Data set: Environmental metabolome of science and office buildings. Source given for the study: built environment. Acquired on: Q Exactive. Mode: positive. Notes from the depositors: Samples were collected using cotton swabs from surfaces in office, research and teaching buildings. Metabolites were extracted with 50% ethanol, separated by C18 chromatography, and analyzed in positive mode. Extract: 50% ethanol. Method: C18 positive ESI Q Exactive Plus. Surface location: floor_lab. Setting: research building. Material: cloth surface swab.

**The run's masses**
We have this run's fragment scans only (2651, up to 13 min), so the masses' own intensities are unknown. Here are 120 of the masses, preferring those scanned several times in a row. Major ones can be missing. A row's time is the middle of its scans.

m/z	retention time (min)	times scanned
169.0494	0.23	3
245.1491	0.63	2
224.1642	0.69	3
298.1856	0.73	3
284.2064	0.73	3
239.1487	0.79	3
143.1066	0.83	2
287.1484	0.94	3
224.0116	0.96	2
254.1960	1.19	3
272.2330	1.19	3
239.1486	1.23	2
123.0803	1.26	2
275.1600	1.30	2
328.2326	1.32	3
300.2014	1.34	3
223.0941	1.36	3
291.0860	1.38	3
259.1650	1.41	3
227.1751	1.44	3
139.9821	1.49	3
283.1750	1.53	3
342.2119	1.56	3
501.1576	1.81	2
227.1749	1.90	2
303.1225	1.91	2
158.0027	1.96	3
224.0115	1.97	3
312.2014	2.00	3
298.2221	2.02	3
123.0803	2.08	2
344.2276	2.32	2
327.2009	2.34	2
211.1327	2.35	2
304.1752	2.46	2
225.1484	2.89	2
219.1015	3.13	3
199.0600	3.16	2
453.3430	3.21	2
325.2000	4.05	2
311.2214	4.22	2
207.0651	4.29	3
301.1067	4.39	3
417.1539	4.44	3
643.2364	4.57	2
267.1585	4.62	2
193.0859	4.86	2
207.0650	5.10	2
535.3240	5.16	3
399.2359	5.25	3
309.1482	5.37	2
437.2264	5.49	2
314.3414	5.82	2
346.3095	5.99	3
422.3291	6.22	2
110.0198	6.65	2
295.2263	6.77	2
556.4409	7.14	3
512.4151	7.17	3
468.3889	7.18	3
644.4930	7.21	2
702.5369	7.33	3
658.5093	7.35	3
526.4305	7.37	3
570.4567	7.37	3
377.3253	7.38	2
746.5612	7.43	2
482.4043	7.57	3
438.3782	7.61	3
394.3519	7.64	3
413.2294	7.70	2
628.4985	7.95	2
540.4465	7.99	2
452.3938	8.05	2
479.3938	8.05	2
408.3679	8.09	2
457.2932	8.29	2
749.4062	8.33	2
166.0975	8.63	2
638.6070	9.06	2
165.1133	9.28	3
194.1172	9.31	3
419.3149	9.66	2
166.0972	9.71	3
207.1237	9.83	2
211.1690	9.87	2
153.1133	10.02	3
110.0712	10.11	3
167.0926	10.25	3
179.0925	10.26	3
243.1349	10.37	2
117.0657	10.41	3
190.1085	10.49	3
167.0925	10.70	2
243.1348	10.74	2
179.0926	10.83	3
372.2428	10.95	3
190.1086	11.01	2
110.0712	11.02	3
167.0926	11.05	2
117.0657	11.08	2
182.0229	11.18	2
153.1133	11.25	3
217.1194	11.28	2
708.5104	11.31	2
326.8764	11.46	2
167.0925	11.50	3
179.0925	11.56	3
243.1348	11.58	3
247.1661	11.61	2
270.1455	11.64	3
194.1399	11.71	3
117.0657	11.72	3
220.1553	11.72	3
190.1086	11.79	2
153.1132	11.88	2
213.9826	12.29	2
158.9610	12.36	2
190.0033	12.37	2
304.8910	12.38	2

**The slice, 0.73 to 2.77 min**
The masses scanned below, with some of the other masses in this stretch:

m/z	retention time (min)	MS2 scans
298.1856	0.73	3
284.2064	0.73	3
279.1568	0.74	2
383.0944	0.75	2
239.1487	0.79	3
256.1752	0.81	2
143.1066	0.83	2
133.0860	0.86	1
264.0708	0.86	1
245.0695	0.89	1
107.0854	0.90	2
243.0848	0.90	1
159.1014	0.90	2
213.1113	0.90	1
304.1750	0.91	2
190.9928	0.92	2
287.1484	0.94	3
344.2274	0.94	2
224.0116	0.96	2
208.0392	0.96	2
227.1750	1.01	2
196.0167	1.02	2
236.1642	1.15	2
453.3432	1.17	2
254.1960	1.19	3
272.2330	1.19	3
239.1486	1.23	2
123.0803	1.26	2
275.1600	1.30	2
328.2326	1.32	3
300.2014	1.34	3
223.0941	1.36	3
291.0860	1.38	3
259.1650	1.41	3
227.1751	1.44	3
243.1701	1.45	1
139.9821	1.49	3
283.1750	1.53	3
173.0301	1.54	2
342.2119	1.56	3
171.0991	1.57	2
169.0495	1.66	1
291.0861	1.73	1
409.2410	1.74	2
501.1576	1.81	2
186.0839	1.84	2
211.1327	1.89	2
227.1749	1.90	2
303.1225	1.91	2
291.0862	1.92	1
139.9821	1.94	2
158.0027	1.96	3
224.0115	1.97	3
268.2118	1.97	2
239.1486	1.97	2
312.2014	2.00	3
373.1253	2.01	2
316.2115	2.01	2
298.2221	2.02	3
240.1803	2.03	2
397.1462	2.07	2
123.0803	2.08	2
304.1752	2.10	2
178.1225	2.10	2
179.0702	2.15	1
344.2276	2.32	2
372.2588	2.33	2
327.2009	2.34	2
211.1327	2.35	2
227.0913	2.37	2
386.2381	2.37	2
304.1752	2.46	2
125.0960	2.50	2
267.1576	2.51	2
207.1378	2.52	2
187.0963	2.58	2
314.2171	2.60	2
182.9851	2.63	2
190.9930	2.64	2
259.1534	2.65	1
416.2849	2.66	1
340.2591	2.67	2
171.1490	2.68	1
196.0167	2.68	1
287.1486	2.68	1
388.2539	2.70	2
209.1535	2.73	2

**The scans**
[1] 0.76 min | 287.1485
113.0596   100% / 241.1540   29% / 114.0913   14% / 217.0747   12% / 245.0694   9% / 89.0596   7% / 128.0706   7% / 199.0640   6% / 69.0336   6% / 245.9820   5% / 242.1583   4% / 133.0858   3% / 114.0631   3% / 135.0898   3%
Tentatively C=C(C)C(=O)OCCOCCOCCOC(=O)C(=C)C (C14H22O6, [M+H]+). Estimated probability 0.51.
Peak formulas, by exact mass:
69.0336: C4H5O+
89.0596: C4H9O2+ loss of C10H14O4
113.0596: C6H9O2+ loss of C8H14O4
Possible structures for C14H22O6 [M+H]+ (probability):
C=C(C)C(=O)OCCOCCOCCOC(=O)C(=C)C, p=51%
CC=CC(=O)OCCOCCOCCOC(=O)C=CC, p=3%
none of these, p=46%

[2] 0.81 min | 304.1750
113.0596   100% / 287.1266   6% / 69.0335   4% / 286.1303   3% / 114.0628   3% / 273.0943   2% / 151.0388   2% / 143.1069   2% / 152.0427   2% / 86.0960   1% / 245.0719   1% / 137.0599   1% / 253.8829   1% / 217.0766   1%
Likely C=C(C)C(=O)OCCOCCOCCOC(=O)C(=C)C (C14H22O6, [M+NH4]+). Estimated probability 0.74. Class: Carboxylic acids and derivatives.
Peak formulas, by exact mass:
113.0596: C6H9O2+ loss of C8H17NO4
Possible structures for C14H22O6 [M+NH4]+ (probability):
C=C(C)C(=O)OCCOCCOCCOC(=O)C(=C)C, p=74%
none of these, p=26%

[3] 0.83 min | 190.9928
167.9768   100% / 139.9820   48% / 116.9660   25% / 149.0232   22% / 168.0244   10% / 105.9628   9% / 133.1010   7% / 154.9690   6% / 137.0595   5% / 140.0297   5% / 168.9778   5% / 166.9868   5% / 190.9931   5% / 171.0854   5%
Reads as inorganic or metal-containing ion. Estimated probability 0.80.

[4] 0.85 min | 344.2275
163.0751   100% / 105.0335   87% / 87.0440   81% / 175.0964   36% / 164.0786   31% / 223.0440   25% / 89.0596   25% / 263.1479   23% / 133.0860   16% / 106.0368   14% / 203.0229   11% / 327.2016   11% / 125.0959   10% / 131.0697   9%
Likely heptaethylene glycol, OCCOCCOCCOCCOCCOCCOCCO (C14H30O8, [M+NH4]+). Estimated probability 0.71.
Peak formulas, by exact mass:
87.0440: C4H7O2+
89.0596: C4H9O2+
105.0335: C7H5O+
125.0959: C8H13O+
131.0697: C6H11O3+
133.0860: C6H13O3+
163.0751: C10H11O2+
175.0964: C8H15O4+
263.1479: C12H23O6+
327.2016: C14H31O8+ loss of NH3
Possible structures for C14H30O8 [M+NH4]+ (probability):
heptaethylene glycol, OCCOCCOCCOCCOCCOCCOCCO, p=71%
none of these, p=29%

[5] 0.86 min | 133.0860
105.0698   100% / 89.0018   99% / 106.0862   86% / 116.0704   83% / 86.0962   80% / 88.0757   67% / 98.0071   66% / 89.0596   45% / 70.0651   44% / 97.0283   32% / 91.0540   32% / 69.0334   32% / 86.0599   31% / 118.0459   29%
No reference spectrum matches. Formula: undetermined. Small ions: 89.0596 C4H9O2+, 88.0757 C4H10NO+, 86.0599 C4H8NO+, 70.0651 C4H8N+. Often a marker: 89.0596 (polyethylene glycol unit), 70.0651 (proline immonium); isomers are possible.

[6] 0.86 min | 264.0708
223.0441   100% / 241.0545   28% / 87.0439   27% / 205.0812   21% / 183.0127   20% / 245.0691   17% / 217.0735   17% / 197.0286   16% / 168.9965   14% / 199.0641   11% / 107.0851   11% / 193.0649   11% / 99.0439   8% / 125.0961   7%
Best ion formula, uncertain: C9H14NO8+. This scan alone may not settle the call. Estimated probability 0.89.
Peak formulas, by exact mass:
87.0439: C4H7O2+ loss of C5H7NO6
99.0439: C5H7O2+ loss of C4H7NO6
183.0127: C4H7O8+ loss of C5H7N
197.0286: C5H9O8+ loss of C4H5N
223.0441: C7H11O8+ loss of C2H3N

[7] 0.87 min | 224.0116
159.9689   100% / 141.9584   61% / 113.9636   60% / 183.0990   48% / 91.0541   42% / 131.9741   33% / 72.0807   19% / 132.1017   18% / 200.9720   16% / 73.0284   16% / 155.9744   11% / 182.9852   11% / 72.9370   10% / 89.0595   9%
Likely iron adduct ion: FeC7H10N3O2+. Estimated probability 0.86.

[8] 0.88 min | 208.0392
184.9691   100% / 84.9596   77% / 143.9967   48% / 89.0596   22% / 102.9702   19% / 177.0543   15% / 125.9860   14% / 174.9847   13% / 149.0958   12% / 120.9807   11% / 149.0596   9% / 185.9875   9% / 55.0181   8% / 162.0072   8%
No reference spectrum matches. Formula: undetermined. Small ions: 89.0596 C4H9O2+, 55.0181 C3H3O+. Often a marker: 89.0596 (polyethylene glycol unit); isomers are possible.

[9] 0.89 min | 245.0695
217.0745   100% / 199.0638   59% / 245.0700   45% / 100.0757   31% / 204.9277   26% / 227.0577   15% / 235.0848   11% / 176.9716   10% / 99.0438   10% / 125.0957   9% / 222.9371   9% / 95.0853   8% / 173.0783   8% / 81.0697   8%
Reads as metal adduct ion. This scan alone may not settle the call. Estimated probability 0.83.

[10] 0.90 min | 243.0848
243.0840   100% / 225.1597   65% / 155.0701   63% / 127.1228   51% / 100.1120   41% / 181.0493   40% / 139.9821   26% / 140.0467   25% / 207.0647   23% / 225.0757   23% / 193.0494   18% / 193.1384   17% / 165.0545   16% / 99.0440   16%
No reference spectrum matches. Formula: undetermined. Mass differences fit 2 H2O to 207.0647. Small ions: 155.0701 C8H11O3+, 99.0440 C5H7O2+.

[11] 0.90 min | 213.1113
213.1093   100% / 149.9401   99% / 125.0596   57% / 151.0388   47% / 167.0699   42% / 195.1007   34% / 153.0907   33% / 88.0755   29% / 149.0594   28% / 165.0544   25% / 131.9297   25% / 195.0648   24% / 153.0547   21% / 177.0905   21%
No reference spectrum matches. Formula: undetermined. Mass differences fit H2O to 195.1007, 2 H2O to 177.0905, C2H6O to 167.0699, C2H4O2 to 153.0907. Small ions: 153.0547 C8H9O3+, 125.0596 C7H9O2+, 88.0755 C4H10NO+.

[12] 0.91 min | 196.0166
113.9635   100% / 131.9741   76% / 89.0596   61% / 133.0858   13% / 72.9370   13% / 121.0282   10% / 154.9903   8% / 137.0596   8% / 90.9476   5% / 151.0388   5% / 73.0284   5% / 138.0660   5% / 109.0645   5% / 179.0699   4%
Likely iron adduct ion: FeC6H10N3O+. Estimated probability 0.73.

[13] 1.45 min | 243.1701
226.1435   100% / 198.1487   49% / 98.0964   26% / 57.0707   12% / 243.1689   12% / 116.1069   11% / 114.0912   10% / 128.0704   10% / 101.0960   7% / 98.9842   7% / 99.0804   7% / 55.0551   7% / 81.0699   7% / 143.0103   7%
Likely formula C12H22N2O3 ([M+H]+, ion C12H23N2O3+). Estimated probability 0.77.
Peak formulas, by exact mass:
55.0551: C4H7+ loss of C8H16N2O3
57.0707: C4H9+ loss of C8H14N2O3
81.0699: C6H9+ loss of C6H14N2O3
98.0964: C6H12N+ loss of C6H11NO3
99.0804: C6H11O+ loss of C6H12N2O2
101.0960: C6H13O+ loss of C6H10N2O2
114.0912: C6H12NO+ loss of C6H11NO2
116.1069: C6H14NO+ loss of C6H9NO2
128.0704: C6H10NO2+ loss of C6H13NO
198.1487: C11H20NO2+ loss of CH3NO
226.1435: C12H20NO3+ loss of NH3
243.1689: precursor
Possible structures for C12H22N2O3 [M+H]+ (probability):
NC(=O)CCCCC(=O)NCCCCCC=O (in silico), p=12%
none of these, p=88%

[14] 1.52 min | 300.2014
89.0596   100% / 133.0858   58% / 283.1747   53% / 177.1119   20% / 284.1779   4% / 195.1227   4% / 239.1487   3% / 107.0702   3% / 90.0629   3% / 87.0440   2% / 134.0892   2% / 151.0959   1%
Hexaethylene glycol, OCCOCCOCCOCCOCCOCCO; C12H26O7, [M+NH4]+. No standard was run. Estimated probability 0.95. Class: Organooxygen compounds.
Peak formulas, by exact mass:
89.0596: C4H9O2+
133.0858: C6H13O3+
283.1747: C12H27O7+ loss of NH3
Possible structures for C12H26O7 [M+NH4]+ (probability):
Hexaethylene glycol, OCCOCCOCCOCCOCCOCCO, p=95%
none of these, p=5%

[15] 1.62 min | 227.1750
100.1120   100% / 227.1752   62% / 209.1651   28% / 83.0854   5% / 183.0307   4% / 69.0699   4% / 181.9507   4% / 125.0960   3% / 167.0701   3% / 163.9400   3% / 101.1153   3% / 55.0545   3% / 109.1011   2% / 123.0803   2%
Ion formula C12H23N2O2+; adduct and structure open. Estimated probability 1.00.
Peak formulas, by exact mass:
83.0854: C6H11+ loss of C6H12N2O2
100.1120: C6H14N+ loss of C6H9NO2
209.1651: C12H21N2O+ loss of H2O
227.1752: precursor

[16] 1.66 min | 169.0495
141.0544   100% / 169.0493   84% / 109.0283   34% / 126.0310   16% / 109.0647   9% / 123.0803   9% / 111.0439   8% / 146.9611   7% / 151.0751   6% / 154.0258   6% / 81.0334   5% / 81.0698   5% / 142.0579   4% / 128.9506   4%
Likely formula C8H8O4 ([M+H]+, ion C8H9O4+). Estimated probability 0.82.
Peak formulas, by exact mass:
81.0334: C5H5O+ loss of C3H4O3
81.0698: C6H9+ loss of C2O4
109.0283: C6H5O2+ loss of C2H4O2
111.0439: C6H7O2+ loss of C2H2O2
126.0310: C6H6O3+•
141.0544: C7H9O3+ loss of CO
169.0493: precursor

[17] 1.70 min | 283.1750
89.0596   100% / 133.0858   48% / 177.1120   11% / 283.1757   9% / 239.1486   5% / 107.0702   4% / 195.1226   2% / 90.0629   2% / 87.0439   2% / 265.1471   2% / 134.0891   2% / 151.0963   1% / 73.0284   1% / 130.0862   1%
Level 2: Hexaethylene glycol | C12H26O7 | [M+H]+ | C(COCCOCCO)OCCOCCOCCO.
Peak formulas, by exact mass:
87.0439: C4H7O2+
89.0596: C4H9O2+ loss of C8H18O5
133.0858: C6H13O3+ loss of C6H14O4
151.0963: C6H15O4+ loss of C6H12O3
177.1120: C8H17O4+ loss of C4H10O3
195.1226: C8H19O5+ loss of C4H8O2
239.1486: C10H23O6+ loss of C2H4O
283.1757: precursor

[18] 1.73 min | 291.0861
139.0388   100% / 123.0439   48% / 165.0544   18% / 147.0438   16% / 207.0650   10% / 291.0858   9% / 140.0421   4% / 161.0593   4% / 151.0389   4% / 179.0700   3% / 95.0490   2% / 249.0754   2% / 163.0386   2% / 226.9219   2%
C15H14O6, seen as [M+H]+. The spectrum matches epicatechin, Oc1cc(O)c2c(c1)OC(c1ccc(O)c(O)c1)C(O)C2 (MSI level 2). Ambiguous: 3`,4,4`,5,7-Pentahydroxyflavan (Oc1cc(O)c2c(c1)OC(c1ccc(O)c(O)c1)CC2O) fits too.
Peak formulas, by exact mass:
95.0490: C6H7O+ loss of C9H8O5
123.0439: C7H7O2+ loss of C8H8O4
139.0388: C7H7O3+ loss of C8H8O3
147.0438: C9H7O2+ loss of C6H8O4
151.0389: C8H7O3+ loss of C7H8O3
161.0593: C10H9O2+ loss of C5H6O4
163.0386: C9H7O3+ loss of C6H8O3
165.0544: C9H9O3+ loss of C6H6O3
179.0700: C10H11O3+ loss of C5H4O3
207.0650: C11H11O4+ loss of C4H4O2
249.0754: C13H13O5+ loss of C2H2O
291.0858: precursor

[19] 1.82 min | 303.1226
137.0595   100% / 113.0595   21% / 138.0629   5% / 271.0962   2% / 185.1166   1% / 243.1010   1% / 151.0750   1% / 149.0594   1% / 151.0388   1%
Likely formula C17H18O5 ([M+H]+, ion C17H19O5+). Estimated probability 0.93.
Peak formulas, by exact mass:
113.0595: C6H9O2+ loss of C11H10O3
137.0595: C8H9O2+ loss of C9H10O3

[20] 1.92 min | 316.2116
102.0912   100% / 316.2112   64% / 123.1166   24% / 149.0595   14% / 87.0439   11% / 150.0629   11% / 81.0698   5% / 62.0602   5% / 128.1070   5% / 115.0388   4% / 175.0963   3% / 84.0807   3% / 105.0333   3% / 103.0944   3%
Likely formula C16H29NO5 ([M+H]+, ion C16H30NO5+). Estimated probability 0.73.
Peak formulas, by exact mass:
62.0602: C2H8NO+
81.0698: C6H9+
87.0439: C4H7O2+
102.0912: C5H12NO+
123.1166: C9H15+ loss of C7H15NO5
128.1070: C7H14NO+ loss of C9H16O4
149.0595: C9H9O2+
316.2112: precursor
Possible structures for C16H29NO5 [M+H]+ (probability):
COC(=O)CCC(=O)OCCN1C(C)(C)CC(O)CC1(C)C, p=22%
CC1(C)CC(OC(=O)CCCC(=O)O)CC(C)(C)N1CCO (in silico), p=9%
C=C(CC(=O)OC)OOCCN1C(C)(C)CC(O)CC1(C)C, p=6%
none of these, p=63%

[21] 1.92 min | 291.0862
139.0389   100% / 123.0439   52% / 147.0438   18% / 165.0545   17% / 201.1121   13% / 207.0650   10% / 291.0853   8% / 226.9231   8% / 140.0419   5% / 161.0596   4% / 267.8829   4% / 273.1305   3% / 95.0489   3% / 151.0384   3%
[M+H]+, C15H14O6, Oc1cc(O)c2c(c1)OC(c1ccc(O)c(O)c1)C(O)C2, epicatechin [level 2] Ambiguous: 3`,4,4`,5,7-Pentahydroxyflavan (Oc1cc(O)c2c(c1)OC(c1ccc(O)c(O)c1)CC2O) fits too. Compound class: Flavonoids.
Peak formulas, by exact mass:
95.0489: C6H7O+ loss of C9H8O5
123.0439: C7H7O2+ loss of C8H8O4
139.0389: C7H7O3+ loss of C8H8O3
147.0438: C9H7O2+ loss of C6H8O4
151.0384: C8H7O3+ loss of C7H8O3
161.0596: C10H9O2+ loss of C5H6O4
165.0545: C9H9O3+ loss of C6H6O3
207.0650: C11H11O4+ loss of C4H4O2
291.0853: precursor

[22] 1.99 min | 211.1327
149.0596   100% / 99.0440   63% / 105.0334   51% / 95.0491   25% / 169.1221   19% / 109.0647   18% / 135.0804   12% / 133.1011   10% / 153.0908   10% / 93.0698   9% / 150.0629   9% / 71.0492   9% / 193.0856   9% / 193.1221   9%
Ion formula C12H19O3+; adduct and structure open. Estimated probability 1.00.
Peak formulas, by exact mass:
71.0492: C4H7O+ loss of C8H12O2
93.0698: C7H9+ loss of C5H10O3
95.0491: C6H7O+ loss of C6H12O2
99.0440: C5H7O2+ loss of C7H12O
105.0334: C7H5O+
109.0647: C7H9O+ loss of C5H10O2
133.1011: C10H13+ loss of C2H6O3
135.0804: C9H11O+ loss of C3H8O2
149.0596: C9H9O2+
153.0908: C9H13O2+ loss of C3H6O
169.1221: C10H17O2+ loss of C2H2O
193.1221: C12H17O2+ loss of H2O

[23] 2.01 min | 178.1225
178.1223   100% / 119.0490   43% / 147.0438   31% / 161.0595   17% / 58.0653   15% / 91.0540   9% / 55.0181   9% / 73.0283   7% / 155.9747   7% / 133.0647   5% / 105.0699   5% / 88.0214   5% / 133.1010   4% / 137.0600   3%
Ion formula C11H16NO+; adduct and structure open. Estimated probability 0.94.
Peak formulas, by exact mass:
55.0181: C3H3O+ loss of C8H13N
58.0653: C3H8N+ loss of C8H8O
91.0540: C7H7+ loss of C4H9NO
105.0699: C8H9+ loss of C3H7NO
119.0490: C8H7O+ loss of C3H9N
133.0647: C9H9O+ loss of C2H7N
133.1010: C10H13+ loss of CH3NO
178.1223: precursor
Possible structures for C11H16NO [M]+ (probability):
trimethyl(phenacyl)azanium, C[N+](C)(C)CC(=O)c1ccccc1, p=33%
none of these, p=67%

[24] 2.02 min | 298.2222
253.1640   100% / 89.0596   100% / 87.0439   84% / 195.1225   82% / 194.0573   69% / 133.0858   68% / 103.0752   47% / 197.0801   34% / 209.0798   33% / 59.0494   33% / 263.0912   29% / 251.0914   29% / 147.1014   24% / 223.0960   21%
Likely formula C13H28O6 ([M+NH4]+, ion C13H32NO6+). Estimated probability 0.92.
Peak formulas, by exact mass:
59.0494: C3H7O+
87.0439: C4H7O2+
89.0596: C4H9O2+
103.0752: C5H11O2+
133.0858: C6H13O3+
147.1014: C7H15O3+
195.1225: C8H19O5+ loss of C5H13NO
253.1640: C11H25O6+ loss of C2H7N

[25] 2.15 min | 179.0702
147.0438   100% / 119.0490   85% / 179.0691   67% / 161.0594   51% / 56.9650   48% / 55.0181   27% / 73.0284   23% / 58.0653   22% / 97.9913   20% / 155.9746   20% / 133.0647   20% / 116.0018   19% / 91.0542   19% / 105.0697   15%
Likely formula C10H10O3 ([M+H]+, ion C10H11O3+). Estimated probability 0.96.
Peak formulas, by exact mass:
55.0181: C3H3O+ loss of C7H8O2
73.0284: C3H5O2+ loss of C7H6O
91.0542: C7H7+ loss of C3H4O3
105.0697: C8H9+ loss of C2H2O3
119.0490: C8H7O+ loss of C2H4O2
133.0647: C9H9O+ loss of CH2O2
147.0438: C9H7O2+ loss of CH4O
161.0594: C10H9O2+ loss of H2O
179.0691: precursor
Possible structures for C10H10O3 [M+H]+ (probability):
Coniferyl aldehyde, COc1cc(C=CC=O)ccc1O, p=16%
3-(3-hydroxy-4-methoxyphenyl)prop-2-enal, COc1ccc(C=CC=O)cc1O, p=5%
Methyl 4-hydroxycinnamate, COC(=O)C=Cc1ccc(O)cc1, p=5%
none of these, p=74%

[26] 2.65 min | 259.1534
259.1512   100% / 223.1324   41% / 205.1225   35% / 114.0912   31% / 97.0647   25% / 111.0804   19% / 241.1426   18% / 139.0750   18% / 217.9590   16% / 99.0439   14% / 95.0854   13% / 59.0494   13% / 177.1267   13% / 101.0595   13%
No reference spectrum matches. Formula: undetermined. Mass differences fit H2O to 241.1426, 2 H2O to 223.1324, 3 H2O to 205.1225. Small ions: 114.0912 C6H12NO+, 111.0804 C7H11O+, 101.0595 C5H9O2+, 99.0439 C5H7O2+, 97.0647 C6H9O+, 95.0854 C7H11+, 59.0494 C3H7O+.

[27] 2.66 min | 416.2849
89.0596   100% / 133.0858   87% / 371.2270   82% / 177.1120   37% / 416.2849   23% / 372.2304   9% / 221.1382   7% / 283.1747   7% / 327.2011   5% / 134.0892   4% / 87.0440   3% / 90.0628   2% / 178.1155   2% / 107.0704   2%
Likely formula C18H38O9 ([M+NH4]+, ion C18H42NO9+). Estimated probability 0.84. Class: Organooxygen compounds.
Peak formulas, by exact mass:
89.0596: C4H9O2+
133.0858: C6H13O3+
177.1120: C8H17O4+
221.1382: C10H21O5+
283.1747: C12H27O7+ loss of C6H15NO2
327.2011: C14H31O8+ loss of C4H11NO
371.2270: C16H35O9+ loss of C2H7N
416.2849: precursor
Possible structures for C18H38O9 [M+NH4]+ (probability):
3,6,9,12,15,18,21,24-octaoxahexacosan-1-ol, CCOCCOCCOCCOCCOCCOCCOCCOCCO, p=41%
none of these, p=59%

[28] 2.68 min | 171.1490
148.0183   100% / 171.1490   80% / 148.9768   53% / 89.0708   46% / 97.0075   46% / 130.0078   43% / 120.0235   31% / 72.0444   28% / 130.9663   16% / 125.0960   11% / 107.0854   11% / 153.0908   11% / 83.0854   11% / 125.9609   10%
Ion formula C9H19N2O+; adduct and structure open. This scan alone may not settle the call. Some main peaks are unassigned, so the spectrum may be mixed.

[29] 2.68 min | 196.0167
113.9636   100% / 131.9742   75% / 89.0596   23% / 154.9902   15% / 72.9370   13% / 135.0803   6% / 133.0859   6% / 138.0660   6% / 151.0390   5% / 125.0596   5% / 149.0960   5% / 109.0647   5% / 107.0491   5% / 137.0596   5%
Likely iron adduct ion: FeC6H10N3O+. Estimated probability 0.73.

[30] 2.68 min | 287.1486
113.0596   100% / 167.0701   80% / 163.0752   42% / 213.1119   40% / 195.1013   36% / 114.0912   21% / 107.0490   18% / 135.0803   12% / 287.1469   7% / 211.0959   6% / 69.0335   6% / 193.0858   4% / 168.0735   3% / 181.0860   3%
Best ion formula, uncertain: C14H23O6+. Estimated probability 0.64.
Peak formulas, by exact mass:
69.0335: C4H5O+
107.0490: C7H7O+ loss of C7H16O5
113.0596: C6H9O2+ loss of C8H14O4
135.0803: C9H11O+ loss of C5H12O5
167.0701: C9H11O3+ loss of C5H12O3
193.0858: C11H13O3+
195.1013: C11H15O3+ loss of C3H8O3
211.0959: C11H15O4+ loss of C3H8O2
213.1119: C11H17O4+ loss of C3H6O2
287.1469: precursor
Possible structures for C14H22O6 [M+H]+ (probability):
C=C(C)C(=O)OCCOCCOCCOC(=O)C(=C)C, p=11%
none of these, p=89%

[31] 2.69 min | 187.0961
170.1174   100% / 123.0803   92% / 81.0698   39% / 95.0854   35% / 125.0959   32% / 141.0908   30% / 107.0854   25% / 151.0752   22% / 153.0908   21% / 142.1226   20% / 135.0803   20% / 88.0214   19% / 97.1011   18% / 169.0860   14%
Likely formula C9H14O4 ([M+H]+, ion C9H15O4+). This scan alone may not settle the call. Estimated probability 0.86.
Peak formulas, by exact mass:
81.0698: C6H9+ loss of C3H6O4
95.0854: C7H11+ loss of C2H4O4
97.1011: C7H13+ loss of C2H2O4
107.0854: C8H11+ loss of CH4O4
123.0803: C8H11O+ loss of CH2O2 + H2O
125.0959: C8H13O+ loss of CH2O3
141.0908: C8H13O2+ loss of CH2O2
151.0752: C9H11O2+ loss of 2 H2O
169.0860: C9H13O3+ loss of H2O

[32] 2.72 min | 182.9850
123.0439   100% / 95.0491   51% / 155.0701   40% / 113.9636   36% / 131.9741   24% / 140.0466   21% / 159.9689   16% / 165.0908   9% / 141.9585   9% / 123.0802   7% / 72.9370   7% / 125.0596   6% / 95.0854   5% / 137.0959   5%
Likely iron adduct ion: FeC5H7N2O2+. This scan alone may not settle the call. Estimated probability 0.92.

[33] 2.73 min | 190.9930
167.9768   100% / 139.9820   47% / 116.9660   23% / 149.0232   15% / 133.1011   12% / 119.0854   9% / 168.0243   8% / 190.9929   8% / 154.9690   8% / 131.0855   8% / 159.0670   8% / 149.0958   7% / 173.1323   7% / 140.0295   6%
Reads as inorganic or metal-containing ion. Estimated probability 0.80.

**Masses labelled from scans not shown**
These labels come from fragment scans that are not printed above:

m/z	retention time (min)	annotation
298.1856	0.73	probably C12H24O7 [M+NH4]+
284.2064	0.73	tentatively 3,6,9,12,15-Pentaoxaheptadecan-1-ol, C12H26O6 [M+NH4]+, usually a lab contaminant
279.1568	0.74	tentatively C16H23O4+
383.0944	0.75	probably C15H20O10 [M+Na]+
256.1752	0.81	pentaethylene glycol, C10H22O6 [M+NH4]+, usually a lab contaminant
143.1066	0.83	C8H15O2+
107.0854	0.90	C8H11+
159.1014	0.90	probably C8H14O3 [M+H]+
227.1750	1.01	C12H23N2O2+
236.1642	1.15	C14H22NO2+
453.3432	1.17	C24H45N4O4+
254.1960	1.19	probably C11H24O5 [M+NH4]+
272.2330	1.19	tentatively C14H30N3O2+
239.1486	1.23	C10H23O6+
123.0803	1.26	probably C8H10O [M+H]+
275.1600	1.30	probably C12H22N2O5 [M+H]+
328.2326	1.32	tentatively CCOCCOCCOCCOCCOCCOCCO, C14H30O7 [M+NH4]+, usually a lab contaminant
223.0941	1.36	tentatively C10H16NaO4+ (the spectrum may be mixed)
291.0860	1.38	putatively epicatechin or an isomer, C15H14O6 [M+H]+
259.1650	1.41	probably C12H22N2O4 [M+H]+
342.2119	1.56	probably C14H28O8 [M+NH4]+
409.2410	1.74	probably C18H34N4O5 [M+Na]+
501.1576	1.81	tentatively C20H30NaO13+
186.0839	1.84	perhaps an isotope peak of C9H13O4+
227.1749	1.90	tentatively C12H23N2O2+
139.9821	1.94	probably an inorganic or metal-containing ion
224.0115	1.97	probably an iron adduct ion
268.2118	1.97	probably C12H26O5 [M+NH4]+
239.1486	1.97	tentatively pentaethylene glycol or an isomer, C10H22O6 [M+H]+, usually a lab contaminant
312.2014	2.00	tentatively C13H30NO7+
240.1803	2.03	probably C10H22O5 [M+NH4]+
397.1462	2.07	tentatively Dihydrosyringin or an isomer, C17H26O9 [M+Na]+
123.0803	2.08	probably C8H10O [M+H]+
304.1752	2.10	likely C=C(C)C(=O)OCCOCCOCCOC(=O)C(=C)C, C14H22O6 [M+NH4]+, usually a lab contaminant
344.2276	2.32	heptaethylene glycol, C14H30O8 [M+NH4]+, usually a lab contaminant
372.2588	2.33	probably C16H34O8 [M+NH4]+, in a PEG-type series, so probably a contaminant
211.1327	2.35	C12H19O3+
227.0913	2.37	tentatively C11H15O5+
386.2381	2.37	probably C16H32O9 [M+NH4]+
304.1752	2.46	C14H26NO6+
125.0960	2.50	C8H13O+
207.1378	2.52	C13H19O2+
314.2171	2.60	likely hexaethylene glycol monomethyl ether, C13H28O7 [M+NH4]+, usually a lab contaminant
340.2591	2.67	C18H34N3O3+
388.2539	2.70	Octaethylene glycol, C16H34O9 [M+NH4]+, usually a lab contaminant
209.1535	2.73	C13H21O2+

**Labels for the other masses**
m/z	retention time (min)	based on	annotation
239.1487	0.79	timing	probably [M+H]+ of the molecule that gives 256.1752 (pentaethylene glycol), usually a lab contaminant
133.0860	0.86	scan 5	unknown
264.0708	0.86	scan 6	tentatively C9H14NO8+
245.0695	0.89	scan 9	probably a metal adduct ion
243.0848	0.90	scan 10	unknown
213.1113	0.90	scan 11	unknown
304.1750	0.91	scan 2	likely C=C(C)C(=O)OCCOCCOCCOC(=O)C(=C)C, C14H22O6 [M+NH4]+, usually a lab contaminant
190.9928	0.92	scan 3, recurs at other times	probably an inorganic or metal-containing ion (perhaps background, or a peak's tail)
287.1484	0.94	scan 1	tentatively C=C(C)C(=O)OCCOCCOCCOC(=O)C(=C)C, C14H22O6 [M+H]+, usually a lab contaminant
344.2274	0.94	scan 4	likely heptaethylene glycol, C14H30O8 [M+NH4]+, usually a lab contaminant
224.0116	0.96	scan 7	probably an iron adduct ion
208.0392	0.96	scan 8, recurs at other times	unknown (perhaps background, or a peak's tail)
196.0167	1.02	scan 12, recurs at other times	probably an iron adduct ion (perhaps background, or a peak's tail)
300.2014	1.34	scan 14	Hexaethylene glycol, C12H26O7 [M+NH4]+, usually a lab contaminant
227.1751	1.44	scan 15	C12H23N2O2+
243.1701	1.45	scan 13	probably C12H22N2O3 [M+H]+
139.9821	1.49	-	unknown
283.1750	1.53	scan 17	putatively Hexaethylene glycol, C12H26O7 [M+H]+, usually a lab contaminant
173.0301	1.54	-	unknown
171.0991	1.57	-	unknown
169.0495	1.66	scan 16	probably C8H8O4 [M+H]+
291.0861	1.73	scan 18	putatively epicatechin or an isomer, C15H14O6 [M+H]+
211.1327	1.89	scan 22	C12H19O3+
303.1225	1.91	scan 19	probably C17H18O5 [M+H]+
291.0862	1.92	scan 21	putatively epicatechin or an isomer, C15H14O6 [M+H]+
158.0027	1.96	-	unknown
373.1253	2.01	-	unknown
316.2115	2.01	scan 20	probably C16H29NO5 [M+H]+
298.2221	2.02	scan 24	probably C13H28O6 [M+NH4]+
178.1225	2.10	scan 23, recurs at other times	C11H16NO+ (perhaps background, or a peak's tail)
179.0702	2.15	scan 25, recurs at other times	probably C10H10O3 [M+H]+ (perhaps background, or a peak's tail)
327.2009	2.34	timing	probably [M+H]+ of the molecule that gives 344.2276 (heptaethylene glycol), usually a lab contaminant
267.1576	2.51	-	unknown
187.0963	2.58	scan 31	probably C9H14O4 [M+H]+
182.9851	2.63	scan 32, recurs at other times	probably an iron adduct ion (perhaps background, or a peak's tail)
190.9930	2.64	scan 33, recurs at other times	probably an inorganic or metal-containing ion (perhaps background, or a peak's tail)
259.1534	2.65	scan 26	unknown
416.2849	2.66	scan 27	probably C18H38O9 [M+NH4]+, in a PEG-type series, so probably a contaminant
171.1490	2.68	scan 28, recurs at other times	probably C9H19N2O+ (the spectrum may be mixed) (perhaps background, or a peak's tail)
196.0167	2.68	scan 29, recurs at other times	probably an iron adduct ion (perhaps background, or a peak's tail)
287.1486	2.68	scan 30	tentatively C14H23O6+

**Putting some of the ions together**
- At 0.81 min, 2 masses probably come from one molecule, pentaethylene glycol (C10H22O6), usually a lab contaminant: 256.1752 [M+NH4]+ and 239.1487 [M+H]+.
- At 2.32 min, 2 masses probably come from one molecule, heptaethylene glycol (C14H30O8), usually a lab contaminant: 344.2276 [M+NH4]+ and 327.2009 [M+H]+.